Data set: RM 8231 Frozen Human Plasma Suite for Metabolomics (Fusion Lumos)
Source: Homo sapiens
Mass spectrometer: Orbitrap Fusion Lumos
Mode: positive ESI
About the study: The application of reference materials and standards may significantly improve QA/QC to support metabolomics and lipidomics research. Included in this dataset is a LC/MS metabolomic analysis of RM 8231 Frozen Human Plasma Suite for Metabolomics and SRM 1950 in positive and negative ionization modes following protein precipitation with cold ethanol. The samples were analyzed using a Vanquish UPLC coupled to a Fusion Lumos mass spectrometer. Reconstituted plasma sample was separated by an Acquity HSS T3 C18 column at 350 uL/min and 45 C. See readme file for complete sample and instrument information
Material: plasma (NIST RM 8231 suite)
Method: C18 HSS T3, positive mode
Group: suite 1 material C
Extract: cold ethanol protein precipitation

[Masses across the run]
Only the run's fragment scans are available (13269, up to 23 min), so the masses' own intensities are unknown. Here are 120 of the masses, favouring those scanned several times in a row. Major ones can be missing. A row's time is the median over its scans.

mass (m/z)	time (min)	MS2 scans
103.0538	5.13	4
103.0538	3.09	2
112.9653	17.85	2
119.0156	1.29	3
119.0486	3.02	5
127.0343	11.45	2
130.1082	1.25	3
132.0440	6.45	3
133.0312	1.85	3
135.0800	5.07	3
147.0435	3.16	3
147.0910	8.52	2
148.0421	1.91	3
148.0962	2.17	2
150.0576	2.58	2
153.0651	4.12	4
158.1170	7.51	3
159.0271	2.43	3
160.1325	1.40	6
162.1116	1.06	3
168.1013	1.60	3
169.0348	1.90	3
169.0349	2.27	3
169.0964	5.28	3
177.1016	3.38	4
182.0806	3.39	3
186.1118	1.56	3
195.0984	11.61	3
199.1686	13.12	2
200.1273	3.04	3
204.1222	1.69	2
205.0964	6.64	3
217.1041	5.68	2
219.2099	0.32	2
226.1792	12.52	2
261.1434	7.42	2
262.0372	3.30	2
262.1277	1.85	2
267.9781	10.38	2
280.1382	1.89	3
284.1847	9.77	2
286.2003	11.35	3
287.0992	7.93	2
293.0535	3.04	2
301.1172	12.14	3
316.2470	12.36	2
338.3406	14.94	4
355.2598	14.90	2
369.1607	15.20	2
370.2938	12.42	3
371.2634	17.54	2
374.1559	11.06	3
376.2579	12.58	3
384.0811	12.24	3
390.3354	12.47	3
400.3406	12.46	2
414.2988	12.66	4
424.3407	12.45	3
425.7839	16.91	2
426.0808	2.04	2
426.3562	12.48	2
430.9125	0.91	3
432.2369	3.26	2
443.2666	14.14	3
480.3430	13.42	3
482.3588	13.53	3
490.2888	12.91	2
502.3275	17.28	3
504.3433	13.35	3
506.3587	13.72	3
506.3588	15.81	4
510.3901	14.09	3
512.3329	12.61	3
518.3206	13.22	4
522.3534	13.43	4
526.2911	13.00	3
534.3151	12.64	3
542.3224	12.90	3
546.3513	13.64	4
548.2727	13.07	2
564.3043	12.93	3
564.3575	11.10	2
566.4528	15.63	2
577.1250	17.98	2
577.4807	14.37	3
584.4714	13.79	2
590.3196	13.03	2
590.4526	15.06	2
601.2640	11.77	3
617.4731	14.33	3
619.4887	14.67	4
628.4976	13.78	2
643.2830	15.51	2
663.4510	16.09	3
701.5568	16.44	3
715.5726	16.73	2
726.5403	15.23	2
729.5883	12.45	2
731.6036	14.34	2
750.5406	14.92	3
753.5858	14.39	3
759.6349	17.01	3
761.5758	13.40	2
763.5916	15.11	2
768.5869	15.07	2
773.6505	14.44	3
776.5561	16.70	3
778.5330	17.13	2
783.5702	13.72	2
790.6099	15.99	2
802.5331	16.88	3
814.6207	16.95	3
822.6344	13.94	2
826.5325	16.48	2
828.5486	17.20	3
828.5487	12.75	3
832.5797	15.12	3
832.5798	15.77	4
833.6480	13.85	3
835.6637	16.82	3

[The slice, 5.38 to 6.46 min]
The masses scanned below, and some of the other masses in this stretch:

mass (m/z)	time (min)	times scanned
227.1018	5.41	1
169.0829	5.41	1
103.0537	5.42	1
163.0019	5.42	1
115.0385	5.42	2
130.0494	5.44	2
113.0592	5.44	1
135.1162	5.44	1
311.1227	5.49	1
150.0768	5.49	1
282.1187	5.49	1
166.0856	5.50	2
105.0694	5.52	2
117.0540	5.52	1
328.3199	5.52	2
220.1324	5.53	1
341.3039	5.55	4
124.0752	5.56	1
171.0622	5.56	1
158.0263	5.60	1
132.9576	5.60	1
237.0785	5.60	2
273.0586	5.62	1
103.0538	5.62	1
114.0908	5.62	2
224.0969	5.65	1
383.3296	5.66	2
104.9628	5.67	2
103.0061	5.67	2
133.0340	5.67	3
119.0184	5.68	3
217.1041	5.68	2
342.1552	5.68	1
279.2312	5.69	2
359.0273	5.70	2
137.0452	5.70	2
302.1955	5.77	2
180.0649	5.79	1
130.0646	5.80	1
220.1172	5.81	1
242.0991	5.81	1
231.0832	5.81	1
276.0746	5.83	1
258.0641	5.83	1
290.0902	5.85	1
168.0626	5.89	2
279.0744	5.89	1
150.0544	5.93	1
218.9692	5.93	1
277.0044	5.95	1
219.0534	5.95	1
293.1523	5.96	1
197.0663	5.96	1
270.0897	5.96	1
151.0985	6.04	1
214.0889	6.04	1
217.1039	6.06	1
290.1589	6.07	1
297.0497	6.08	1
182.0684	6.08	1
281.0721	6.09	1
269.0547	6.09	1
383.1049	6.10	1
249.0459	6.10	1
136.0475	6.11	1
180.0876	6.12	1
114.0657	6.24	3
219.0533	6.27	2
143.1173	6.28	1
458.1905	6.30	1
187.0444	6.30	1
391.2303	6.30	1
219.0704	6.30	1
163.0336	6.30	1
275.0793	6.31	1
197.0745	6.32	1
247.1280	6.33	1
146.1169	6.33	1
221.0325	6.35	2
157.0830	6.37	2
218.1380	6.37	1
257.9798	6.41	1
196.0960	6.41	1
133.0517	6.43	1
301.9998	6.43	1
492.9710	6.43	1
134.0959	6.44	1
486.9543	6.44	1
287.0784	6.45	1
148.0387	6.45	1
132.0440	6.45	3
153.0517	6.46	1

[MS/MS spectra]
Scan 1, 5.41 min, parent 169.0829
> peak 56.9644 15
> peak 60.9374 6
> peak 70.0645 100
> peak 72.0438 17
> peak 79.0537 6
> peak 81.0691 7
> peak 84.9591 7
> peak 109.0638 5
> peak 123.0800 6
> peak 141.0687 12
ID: Best ion formula, uncertain: C5H9N6O+. Another ion of the same compound would help confirm this. (p = 0.66)

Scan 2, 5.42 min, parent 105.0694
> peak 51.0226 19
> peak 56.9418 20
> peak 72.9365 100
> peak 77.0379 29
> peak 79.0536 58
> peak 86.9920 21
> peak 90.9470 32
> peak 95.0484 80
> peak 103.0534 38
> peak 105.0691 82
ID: Best ion formula, uncertain: C8H9+.

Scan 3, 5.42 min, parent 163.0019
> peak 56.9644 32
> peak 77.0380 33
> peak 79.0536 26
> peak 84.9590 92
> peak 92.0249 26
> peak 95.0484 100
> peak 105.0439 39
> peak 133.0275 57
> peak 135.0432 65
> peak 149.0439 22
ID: Likely calcium adduct ion: CaC2H7N2O4+. (p = 0.62)

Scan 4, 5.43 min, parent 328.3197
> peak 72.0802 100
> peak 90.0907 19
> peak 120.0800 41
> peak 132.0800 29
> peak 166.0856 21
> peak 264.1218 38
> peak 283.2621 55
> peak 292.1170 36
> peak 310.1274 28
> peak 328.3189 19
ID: Ion C20H42NO2+, likely [M+H]+ of C20H41NO2; structure open.

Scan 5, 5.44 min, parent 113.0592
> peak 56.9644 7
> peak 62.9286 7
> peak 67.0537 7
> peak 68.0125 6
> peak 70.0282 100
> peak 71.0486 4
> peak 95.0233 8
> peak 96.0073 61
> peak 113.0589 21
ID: Ion C6H9O2+, likely [M+H]+ of C6H8O2; structure open. Some main peaks are unassigned, so the spectrum may be mixed.

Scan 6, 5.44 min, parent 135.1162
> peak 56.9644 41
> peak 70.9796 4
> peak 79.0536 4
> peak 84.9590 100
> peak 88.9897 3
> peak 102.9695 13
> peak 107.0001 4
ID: Best ion formula, uncertain: C10H15+. Another ion of the same compound would help confirm this. Some main peaks are unassigned, so the spectrum may be mixed.

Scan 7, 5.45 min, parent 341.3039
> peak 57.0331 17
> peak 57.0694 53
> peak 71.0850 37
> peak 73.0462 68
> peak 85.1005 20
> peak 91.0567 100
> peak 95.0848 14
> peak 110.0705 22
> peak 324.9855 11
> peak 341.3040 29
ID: Ion formula C21H41O3+; adduct and structure open. A better scan would help confirm this. Some main peaks are unassigned, so the spectrum may be mixed.

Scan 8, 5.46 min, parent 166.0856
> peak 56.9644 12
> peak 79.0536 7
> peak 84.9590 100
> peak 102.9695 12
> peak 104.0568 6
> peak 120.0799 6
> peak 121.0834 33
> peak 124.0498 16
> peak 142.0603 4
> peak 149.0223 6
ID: Best ion formula, uncertain: C9H12NO2+. Some main peaks are unassigned, so the spectrum may be mixed.

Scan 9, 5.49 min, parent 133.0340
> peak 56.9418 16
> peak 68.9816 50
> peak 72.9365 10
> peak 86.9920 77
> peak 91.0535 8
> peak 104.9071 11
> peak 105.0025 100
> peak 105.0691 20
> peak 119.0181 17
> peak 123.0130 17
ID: Likely magnesium adduct ion: MgC3H9O4+. (p = 0.97)

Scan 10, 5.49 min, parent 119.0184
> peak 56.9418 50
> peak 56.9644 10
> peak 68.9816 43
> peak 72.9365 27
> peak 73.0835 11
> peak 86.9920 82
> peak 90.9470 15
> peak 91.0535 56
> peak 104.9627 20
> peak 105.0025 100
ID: Likely magnesium adduct ion: MgC2H7O4+. (p = 0.87)

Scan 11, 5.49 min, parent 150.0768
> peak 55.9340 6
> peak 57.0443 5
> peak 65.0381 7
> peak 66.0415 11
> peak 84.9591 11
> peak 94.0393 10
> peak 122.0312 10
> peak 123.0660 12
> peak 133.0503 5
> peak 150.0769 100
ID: Tentatively CNc1ncnc2nc[nH]c12 (C6H7N5, [M+H]+).

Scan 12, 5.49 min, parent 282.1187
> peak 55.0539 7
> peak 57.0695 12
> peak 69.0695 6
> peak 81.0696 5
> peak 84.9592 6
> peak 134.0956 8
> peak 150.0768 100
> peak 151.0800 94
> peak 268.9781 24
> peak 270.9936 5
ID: Ion formula C11H16N5O4+; adduct and structure open. Some main peaks are unassigned, so the spectrum may be mixed.

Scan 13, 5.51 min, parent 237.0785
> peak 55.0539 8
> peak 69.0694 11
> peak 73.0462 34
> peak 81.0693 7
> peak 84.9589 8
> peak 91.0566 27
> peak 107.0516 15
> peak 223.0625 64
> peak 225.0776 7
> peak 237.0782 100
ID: Likely siloxane background ion. (p = 0.95)

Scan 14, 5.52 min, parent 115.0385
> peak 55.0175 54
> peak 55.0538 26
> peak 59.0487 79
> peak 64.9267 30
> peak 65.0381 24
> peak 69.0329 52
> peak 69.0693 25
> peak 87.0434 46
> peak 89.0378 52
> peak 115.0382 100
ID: Precursor loses CO to 87.0434, CH2O2 to 69.0329, C2H4O2 to 55.0175. Fragments with one fitting formula: 87.0434 C4H7O2+, 69.0329 C4H5O+, 65.0381 C5H5+, 59.0487 C3H7O+, 55.0538 C4H7+, 55.0175 C3H3O+. No formula scored well. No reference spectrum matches.

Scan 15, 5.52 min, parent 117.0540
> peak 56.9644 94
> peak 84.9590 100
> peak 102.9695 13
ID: Best ion formula, uncertain: C5H9O3+. The call may need more than this one scan. Some main peaks are unassigned, so the spectrum may be mixed.

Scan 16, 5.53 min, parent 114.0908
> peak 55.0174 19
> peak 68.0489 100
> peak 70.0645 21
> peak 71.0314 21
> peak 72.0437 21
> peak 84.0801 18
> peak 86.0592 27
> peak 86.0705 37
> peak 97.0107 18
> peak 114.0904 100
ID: Ion C6H12NO+, likely [M+H]+ of C6H11NO; structure open. (p = 0.72).
Annotated peaks:
  55.0174: C3H3O+ loss of C3H9N
  68.0489: C4H6N+ loss of C2H6O
  70.0645: C4H8N+ loss of C2H4O
  72.0437: C3H6NO+ loss of C3H6
  84.0801: C5H10N+ loss of CH2O
  86.0592: C4H8NO+ loss of C2H4
  114.0904: C6H12NO+ precursor
Possible structures for C6H11NO [M+H]+ (probability):
  0.33 Caprolactam, OC1=NCCCCC1
  0.05 2-imino-4-methylpentanal, CC(C)CC(=N)C=O
  0.05 2-iminohexanal, CCCCC(=N)C=O
  0.57 something else

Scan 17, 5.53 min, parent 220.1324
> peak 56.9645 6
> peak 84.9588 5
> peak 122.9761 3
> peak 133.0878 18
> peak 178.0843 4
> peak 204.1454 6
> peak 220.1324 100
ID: Ion C13H18NO2+, likely [M+H]+ of C13H17NO2; structure open. A better scan would help confirm this. (p = 0.81).
Annotated peaks:
  178.0843: C10H12NO2+ loss of C3H6
  220.1324: C13H18NO2+ precursor

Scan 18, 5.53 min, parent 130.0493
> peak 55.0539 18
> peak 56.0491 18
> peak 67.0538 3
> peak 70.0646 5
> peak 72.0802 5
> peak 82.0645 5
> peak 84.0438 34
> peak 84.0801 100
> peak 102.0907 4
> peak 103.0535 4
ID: Ion C5H8NO3+, likely [M+H]+ of C5H7NO3; structure open. Some main peaks are unassigned, so the spectrum may be mixed.

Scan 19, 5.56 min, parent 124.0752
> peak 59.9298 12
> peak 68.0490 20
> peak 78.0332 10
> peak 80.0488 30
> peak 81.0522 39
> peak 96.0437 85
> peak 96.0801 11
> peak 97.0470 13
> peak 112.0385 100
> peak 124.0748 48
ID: Ion C7H10NO+, likely [M+H]+ of C7H9NO; structure open.

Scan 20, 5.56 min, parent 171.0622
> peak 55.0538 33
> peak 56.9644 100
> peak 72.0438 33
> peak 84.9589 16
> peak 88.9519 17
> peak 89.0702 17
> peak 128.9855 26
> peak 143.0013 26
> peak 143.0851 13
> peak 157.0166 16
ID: Best ion formula, uncertain: C6H12NaO4+. Some main peaks are unassigned, so the spectrum may be mixed.

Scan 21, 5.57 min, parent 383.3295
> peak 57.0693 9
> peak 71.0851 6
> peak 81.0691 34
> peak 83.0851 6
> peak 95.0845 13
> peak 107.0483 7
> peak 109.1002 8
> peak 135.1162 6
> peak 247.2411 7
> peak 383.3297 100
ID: Tentatively 3,5-cholestadien-7-one, CC(C)CCCC(C)C1CCC2C3C(=O)C=C4C=CCCC4(C)C3CCC12C or a related isomer (C27H42O, [M+H]+). (p = 0.51). Class: Steroids and steroid derivatives.
Annotated peaks:
  57.0693: C4H9+
  71.0851: C5H11+
  81.0691: C6H9+
  83.0851: C6H11+
  95.0845: C7H11+
  107.0483: C7H7O+
  109.1002: C8H13+
  135.1162: C10H15+
  247.2411: C18H31+
  383.3297: C27H43O+ precursor
Possible structures for C27H42O [M+H]+ (probability):
  0.41 3,5-cholestadien-7-one, CC(C)CCCC(C)C1CCC2C3C(=O)C=C4C=CCCC4(C)C3CCC12C
  0.20 CC(C)CCCC(C)C1CCC2C3=CC=C4CC(=O)CCC4(C)C3CCC21C
  0.06 CC(C)CCCC(C)C1CCC2C3=CC(=O)C4CC=CCC4(C)C3CCC21C
  0.33 something else

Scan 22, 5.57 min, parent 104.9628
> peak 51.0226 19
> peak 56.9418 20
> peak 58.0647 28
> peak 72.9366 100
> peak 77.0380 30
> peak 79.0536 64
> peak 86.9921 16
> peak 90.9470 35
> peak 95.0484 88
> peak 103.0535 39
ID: Precursor loses CH4O to 72.9366. No formula scored well. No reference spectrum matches.

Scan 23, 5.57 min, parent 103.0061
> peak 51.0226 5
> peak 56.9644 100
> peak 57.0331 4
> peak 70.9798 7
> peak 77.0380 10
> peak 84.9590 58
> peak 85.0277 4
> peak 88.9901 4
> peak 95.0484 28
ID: Likely inorganic or metal-containing ion. (p = 0.80)

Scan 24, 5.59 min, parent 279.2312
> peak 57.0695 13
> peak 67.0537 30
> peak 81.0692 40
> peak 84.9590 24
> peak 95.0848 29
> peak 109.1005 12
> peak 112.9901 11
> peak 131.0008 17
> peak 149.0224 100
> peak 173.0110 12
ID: Ion formula C18H31O2+; adduct and structure open. Some main peaks are unassigned, so the spectrum may be mixed.

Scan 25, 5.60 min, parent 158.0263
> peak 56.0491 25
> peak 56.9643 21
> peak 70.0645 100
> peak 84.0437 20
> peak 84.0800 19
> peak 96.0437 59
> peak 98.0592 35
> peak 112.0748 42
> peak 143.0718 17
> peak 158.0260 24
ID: Best ion formula, uncertain: C6H8NO2S+. (p = 0.53).
Annotated peaks:
  56.0491: C3H6N+
  70.0645: C4H8N+ loss of C2O2S
  84.0437: C4H6NO+ loss of C2H2OS
  96.0437: C5H6NO+ loss of CH2OS
  98.0592: C5H8NO+ loss of COS
  158.0260: C6H8NO2S+ precursor

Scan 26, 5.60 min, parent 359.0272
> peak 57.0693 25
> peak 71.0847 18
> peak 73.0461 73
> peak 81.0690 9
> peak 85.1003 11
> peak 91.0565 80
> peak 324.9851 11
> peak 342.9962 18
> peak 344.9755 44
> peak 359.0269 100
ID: Fragments with one fitting formula: 85.1003 C6H13+, 81.0690 C6H9+, 71.0847 C5H11+, 57.0693 C4H9+. No formula scored well. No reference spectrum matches.

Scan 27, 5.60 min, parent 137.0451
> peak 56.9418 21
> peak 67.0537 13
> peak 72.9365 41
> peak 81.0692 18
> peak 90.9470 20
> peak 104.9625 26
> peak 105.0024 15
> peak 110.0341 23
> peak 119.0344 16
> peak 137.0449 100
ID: Ion C5H5N4O+, likely [M+H]+ of C5H4N4O; structure open. Some main peaks are unassigned, so the spectrum may be mixed.

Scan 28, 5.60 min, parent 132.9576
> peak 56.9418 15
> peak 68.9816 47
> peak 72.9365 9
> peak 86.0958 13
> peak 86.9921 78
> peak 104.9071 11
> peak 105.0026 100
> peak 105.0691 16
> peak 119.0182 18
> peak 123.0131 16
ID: No formula scored well. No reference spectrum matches.

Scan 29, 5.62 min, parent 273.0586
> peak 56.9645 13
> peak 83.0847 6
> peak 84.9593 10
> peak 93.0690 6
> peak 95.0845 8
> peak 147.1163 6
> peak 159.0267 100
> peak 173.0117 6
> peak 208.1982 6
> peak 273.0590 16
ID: Fragments with one fitting formula: 93.0690 C7H9+, 83.0847 C6H11+. No formula scored well. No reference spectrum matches.

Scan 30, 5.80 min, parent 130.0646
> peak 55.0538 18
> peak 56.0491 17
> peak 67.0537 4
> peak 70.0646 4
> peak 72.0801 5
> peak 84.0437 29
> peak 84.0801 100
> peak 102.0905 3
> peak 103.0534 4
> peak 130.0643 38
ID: Best ion formula, uncertain: C9H8N+. Some main peaks are unassigned, so the spectrum may be mixed.

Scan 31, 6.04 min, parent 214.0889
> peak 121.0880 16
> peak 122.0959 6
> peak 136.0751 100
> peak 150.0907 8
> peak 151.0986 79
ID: Ion C10H16NO2S+, likely [M+H]+ of C10H15NO2S; structure open. (p = 0.97). Class: Pyridines and derivatives.
Annotated peaks:
  121.0880: C8H11N+•
  122.0959: C8H12N+ loss of C2H4O2S
  136.0751: C8H10NO+ loss of C2H6OS
  150.0907: C9H12NO+ loss of CH4OS
  151.0986: C9H13NO+•
Possible structures for C10H15NO2S [M+H]+ (probability):
  0.45 4-methoxy-3,5-dimethyl-2-(methylsulfinylmethyl)pyridine, COc1c(C)cnc(CS(C)=O)c1C
  0.55 something else

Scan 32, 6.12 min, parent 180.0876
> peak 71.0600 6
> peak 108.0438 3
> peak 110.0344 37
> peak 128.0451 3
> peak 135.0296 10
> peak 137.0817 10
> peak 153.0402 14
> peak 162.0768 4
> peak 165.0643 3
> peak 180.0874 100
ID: Ion C7H10N5O+, likely [M+H]+ of C7H9N5O; structure open. (p = 0.98). Class: Imidazopyrimidines.
Annotated peaks:
  71.0600: C3H7N2+
  110.0344: C4H4N3O+ loss of C3H6N2
  135.0296: C5H3N4O+ loss of C2H7N
  137.0817: C6H9N4+ loss of HNCO
  162.0768: C7H8N5+ loss of H2O
  180.0874: C7H10N5O+ precursor
Possible structures for C7H9N5O [M+H]+ (probability):
  0.50 CN(C)c1nc2nc[nH]c2c(=O)[nH]1
  0.50 something else

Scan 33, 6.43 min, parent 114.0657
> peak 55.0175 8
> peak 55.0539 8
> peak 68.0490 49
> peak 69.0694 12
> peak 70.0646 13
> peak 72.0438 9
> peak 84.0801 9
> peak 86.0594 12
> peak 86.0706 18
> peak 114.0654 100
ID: Ion C4H8N3O+, likely [M+H]+ of C4H7N3O; structure open.

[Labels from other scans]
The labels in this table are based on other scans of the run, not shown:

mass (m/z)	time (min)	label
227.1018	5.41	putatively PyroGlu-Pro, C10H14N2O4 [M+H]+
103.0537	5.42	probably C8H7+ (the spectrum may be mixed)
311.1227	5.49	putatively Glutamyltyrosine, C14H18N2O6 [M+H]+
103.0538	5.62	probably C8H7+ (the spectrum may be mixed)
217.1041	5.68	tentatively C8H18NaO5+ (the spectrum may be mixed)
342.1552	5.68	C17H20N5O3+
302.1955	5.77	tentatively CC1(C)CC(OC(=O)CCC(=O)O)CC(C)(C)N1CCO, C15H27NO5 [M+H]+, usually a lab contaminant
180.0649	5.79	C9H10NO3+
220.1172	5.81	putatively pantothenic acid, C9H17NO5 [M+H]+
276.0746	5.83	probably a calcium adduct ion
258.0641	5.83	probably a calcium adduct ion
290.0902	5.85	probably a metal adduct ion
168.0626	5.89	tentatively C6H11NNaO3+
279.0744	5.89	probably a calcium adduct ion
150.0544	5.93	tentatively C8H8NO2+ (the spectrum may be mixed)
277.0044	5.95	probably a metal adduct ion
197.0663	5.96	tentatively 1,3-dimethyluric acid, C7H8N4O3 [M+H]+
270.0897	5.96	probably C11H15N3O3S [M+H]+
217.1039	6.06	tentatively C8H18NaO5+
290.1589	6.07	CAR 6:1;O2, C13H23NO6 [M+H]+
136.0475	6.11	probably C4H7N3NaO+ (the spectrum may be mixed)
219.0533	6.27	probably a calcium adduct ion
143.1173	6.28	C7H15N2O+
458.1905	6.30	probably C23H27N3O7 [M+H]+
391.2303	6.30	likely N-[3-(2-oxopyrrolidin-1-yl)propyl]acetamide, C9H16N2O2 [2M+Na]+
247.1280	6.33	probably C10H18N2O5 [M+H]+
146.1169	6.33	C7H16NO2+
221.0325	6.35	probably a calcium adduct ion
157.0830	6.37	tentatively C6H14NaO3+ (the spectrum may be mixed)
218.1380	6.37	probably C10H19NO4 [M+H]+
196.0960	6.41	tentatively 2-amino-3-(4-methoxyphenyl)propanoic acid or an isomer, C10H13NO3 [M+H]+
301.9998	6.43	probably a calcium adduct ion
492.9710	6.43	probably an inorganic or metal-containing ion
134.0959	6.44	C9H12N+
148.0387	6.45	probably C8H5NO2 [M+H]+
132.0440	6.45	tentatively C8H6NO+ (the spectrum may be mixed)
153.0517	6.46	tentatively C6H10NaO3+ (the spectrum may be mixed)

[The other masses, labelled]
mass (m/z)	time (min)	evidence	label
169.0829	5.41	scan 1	tentatively C5H9N6O+
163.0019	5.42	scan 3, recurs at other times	probably a calcium adduct ion (perhaps background, or a peak's tail)
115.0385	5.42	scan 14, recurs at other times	unassigned (perhaps background, or a peak's tail)
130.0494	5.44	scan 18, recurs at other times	probably C5H7NO3 [M+H]+ (the spectrum may be mixed) (perhaps background, or a peak's tail)
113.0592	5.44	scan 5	probably C6H8O2 [M+H]+ (the spectrum may be mixed)
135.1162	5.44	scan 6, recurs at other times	tentatively C10H15+ (the spectrum may be mixed) (perhaps background, or a peak's tail)
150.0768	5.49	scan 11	tentatively CNc1ncnc2nc[nH]c12, C6H7N5 [M+H]+
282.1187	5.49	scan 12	probably C11H16N5O4+ (the spectrum may be mixed)
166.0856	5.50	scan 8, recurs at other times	tentatively C9H12NO2+ (the spectrum may be mixed) (perhaps background, or a peak's tail)
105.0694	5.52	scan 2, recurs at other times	tentatively C8H9+ (perhaps background, or a peak's tail)
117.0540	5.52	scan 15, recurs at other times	tentatively C5H9O3+ (the spectrum may be mixed) (perhaps background, or a peak's tail)
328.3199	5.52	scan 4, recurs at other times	probably C20H41NO2 [M+H]+ (perhaps background, or a peak's tail)
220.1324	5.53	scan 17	probably C13H17NO2 [M+H]+
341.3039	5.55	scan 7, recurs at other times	probably C21H41O3+ (the spectrum may be mixed) (perhaps background, or a peak's tail)
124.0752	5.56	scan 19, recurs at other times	probably C7H9NO [M+H]+ (perhaps background, or a peak's tail)
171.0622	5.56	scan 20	tentatively C6H12NaO4+ (the spectrum may be mixed)
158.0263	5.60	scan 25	tentatively C6H8NO2S+
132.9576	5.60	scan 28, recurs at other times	unassigned (perhaps background, or a peak's tail)
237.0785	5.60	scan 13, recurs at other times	probably a siloxane background ion (perhaps background, or a peak's tail)
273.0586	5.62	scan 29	unassigned
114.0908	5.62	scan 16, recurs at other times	probably C6H11NO [M+H]+ (perhaps background, or a peak's tail)
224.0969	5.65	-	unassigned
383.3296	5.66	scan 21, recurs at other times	tentatively 3,5-cholestadien-7-one or an isomer, C27H42O [M+H]+ (perhaps background, or a peak's tail)
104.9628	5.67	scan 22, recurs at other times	unassigned (perhaps background, or a peak's tail)
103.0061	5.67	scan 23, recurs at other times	probably an inorganic or metal-containing ion (perhaps background, or a peak's tail)
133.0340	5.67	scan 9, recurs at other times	probably a magnesium adduct ion (perhaps background, or a peak's tail)
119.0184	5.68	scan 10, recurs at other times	probably a magnesium adduct ion (perhaps background, or a peak's tail)
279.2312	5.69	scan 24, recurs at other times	probably C18H31O2+ (the spectrum may be mixed) (perhaps background, or a peak's tail)
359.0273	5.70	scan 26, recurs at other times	unassigned (perhaps background, or a peak's tail)
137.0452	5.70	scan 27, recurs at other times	probably C5H4N4O [M+H]+ (the spectrum may be mixed) (perhaps background, or a peak's tail)
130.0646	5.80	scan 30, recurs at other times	tentatively C9H8N+ (the spectrum may be mixed) (perhaps background, or a peak's tail)
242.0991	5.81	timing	probably [M+Na]+ of the molecule that gives 220.1172 (putatively pantothenic acid)
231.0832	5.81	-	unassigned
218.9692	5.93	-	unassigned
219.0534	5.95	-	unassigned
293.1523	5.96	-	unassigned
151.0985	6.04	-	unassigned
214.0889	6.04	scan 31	probably C10H15NO2S [M+H]+
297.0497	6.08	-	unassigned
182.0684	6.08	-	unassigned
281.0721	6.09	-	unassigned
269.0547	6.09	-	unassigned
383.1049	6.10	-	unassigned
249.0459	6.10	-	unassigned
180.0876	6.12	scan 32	probably C7H9N5O [M+H]+
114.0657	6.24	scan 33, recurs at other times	probably C4H7N3O [M+H]+ (perhaps background, or a peak's tail)
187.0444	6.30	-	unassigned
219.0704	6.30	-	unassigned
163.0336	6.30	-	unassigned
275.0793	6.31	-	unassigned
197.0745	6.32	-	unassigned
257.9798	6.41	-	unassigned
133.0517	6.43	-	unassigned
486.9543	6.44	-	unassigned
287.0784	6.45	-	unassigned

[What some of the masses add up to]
- At 5.81 min, 2 masses probably come from one molecule, putatively pantothenic acid (C9H17NO5): 220.1172 [M+H]+ and 242.0991 [M+Na]+.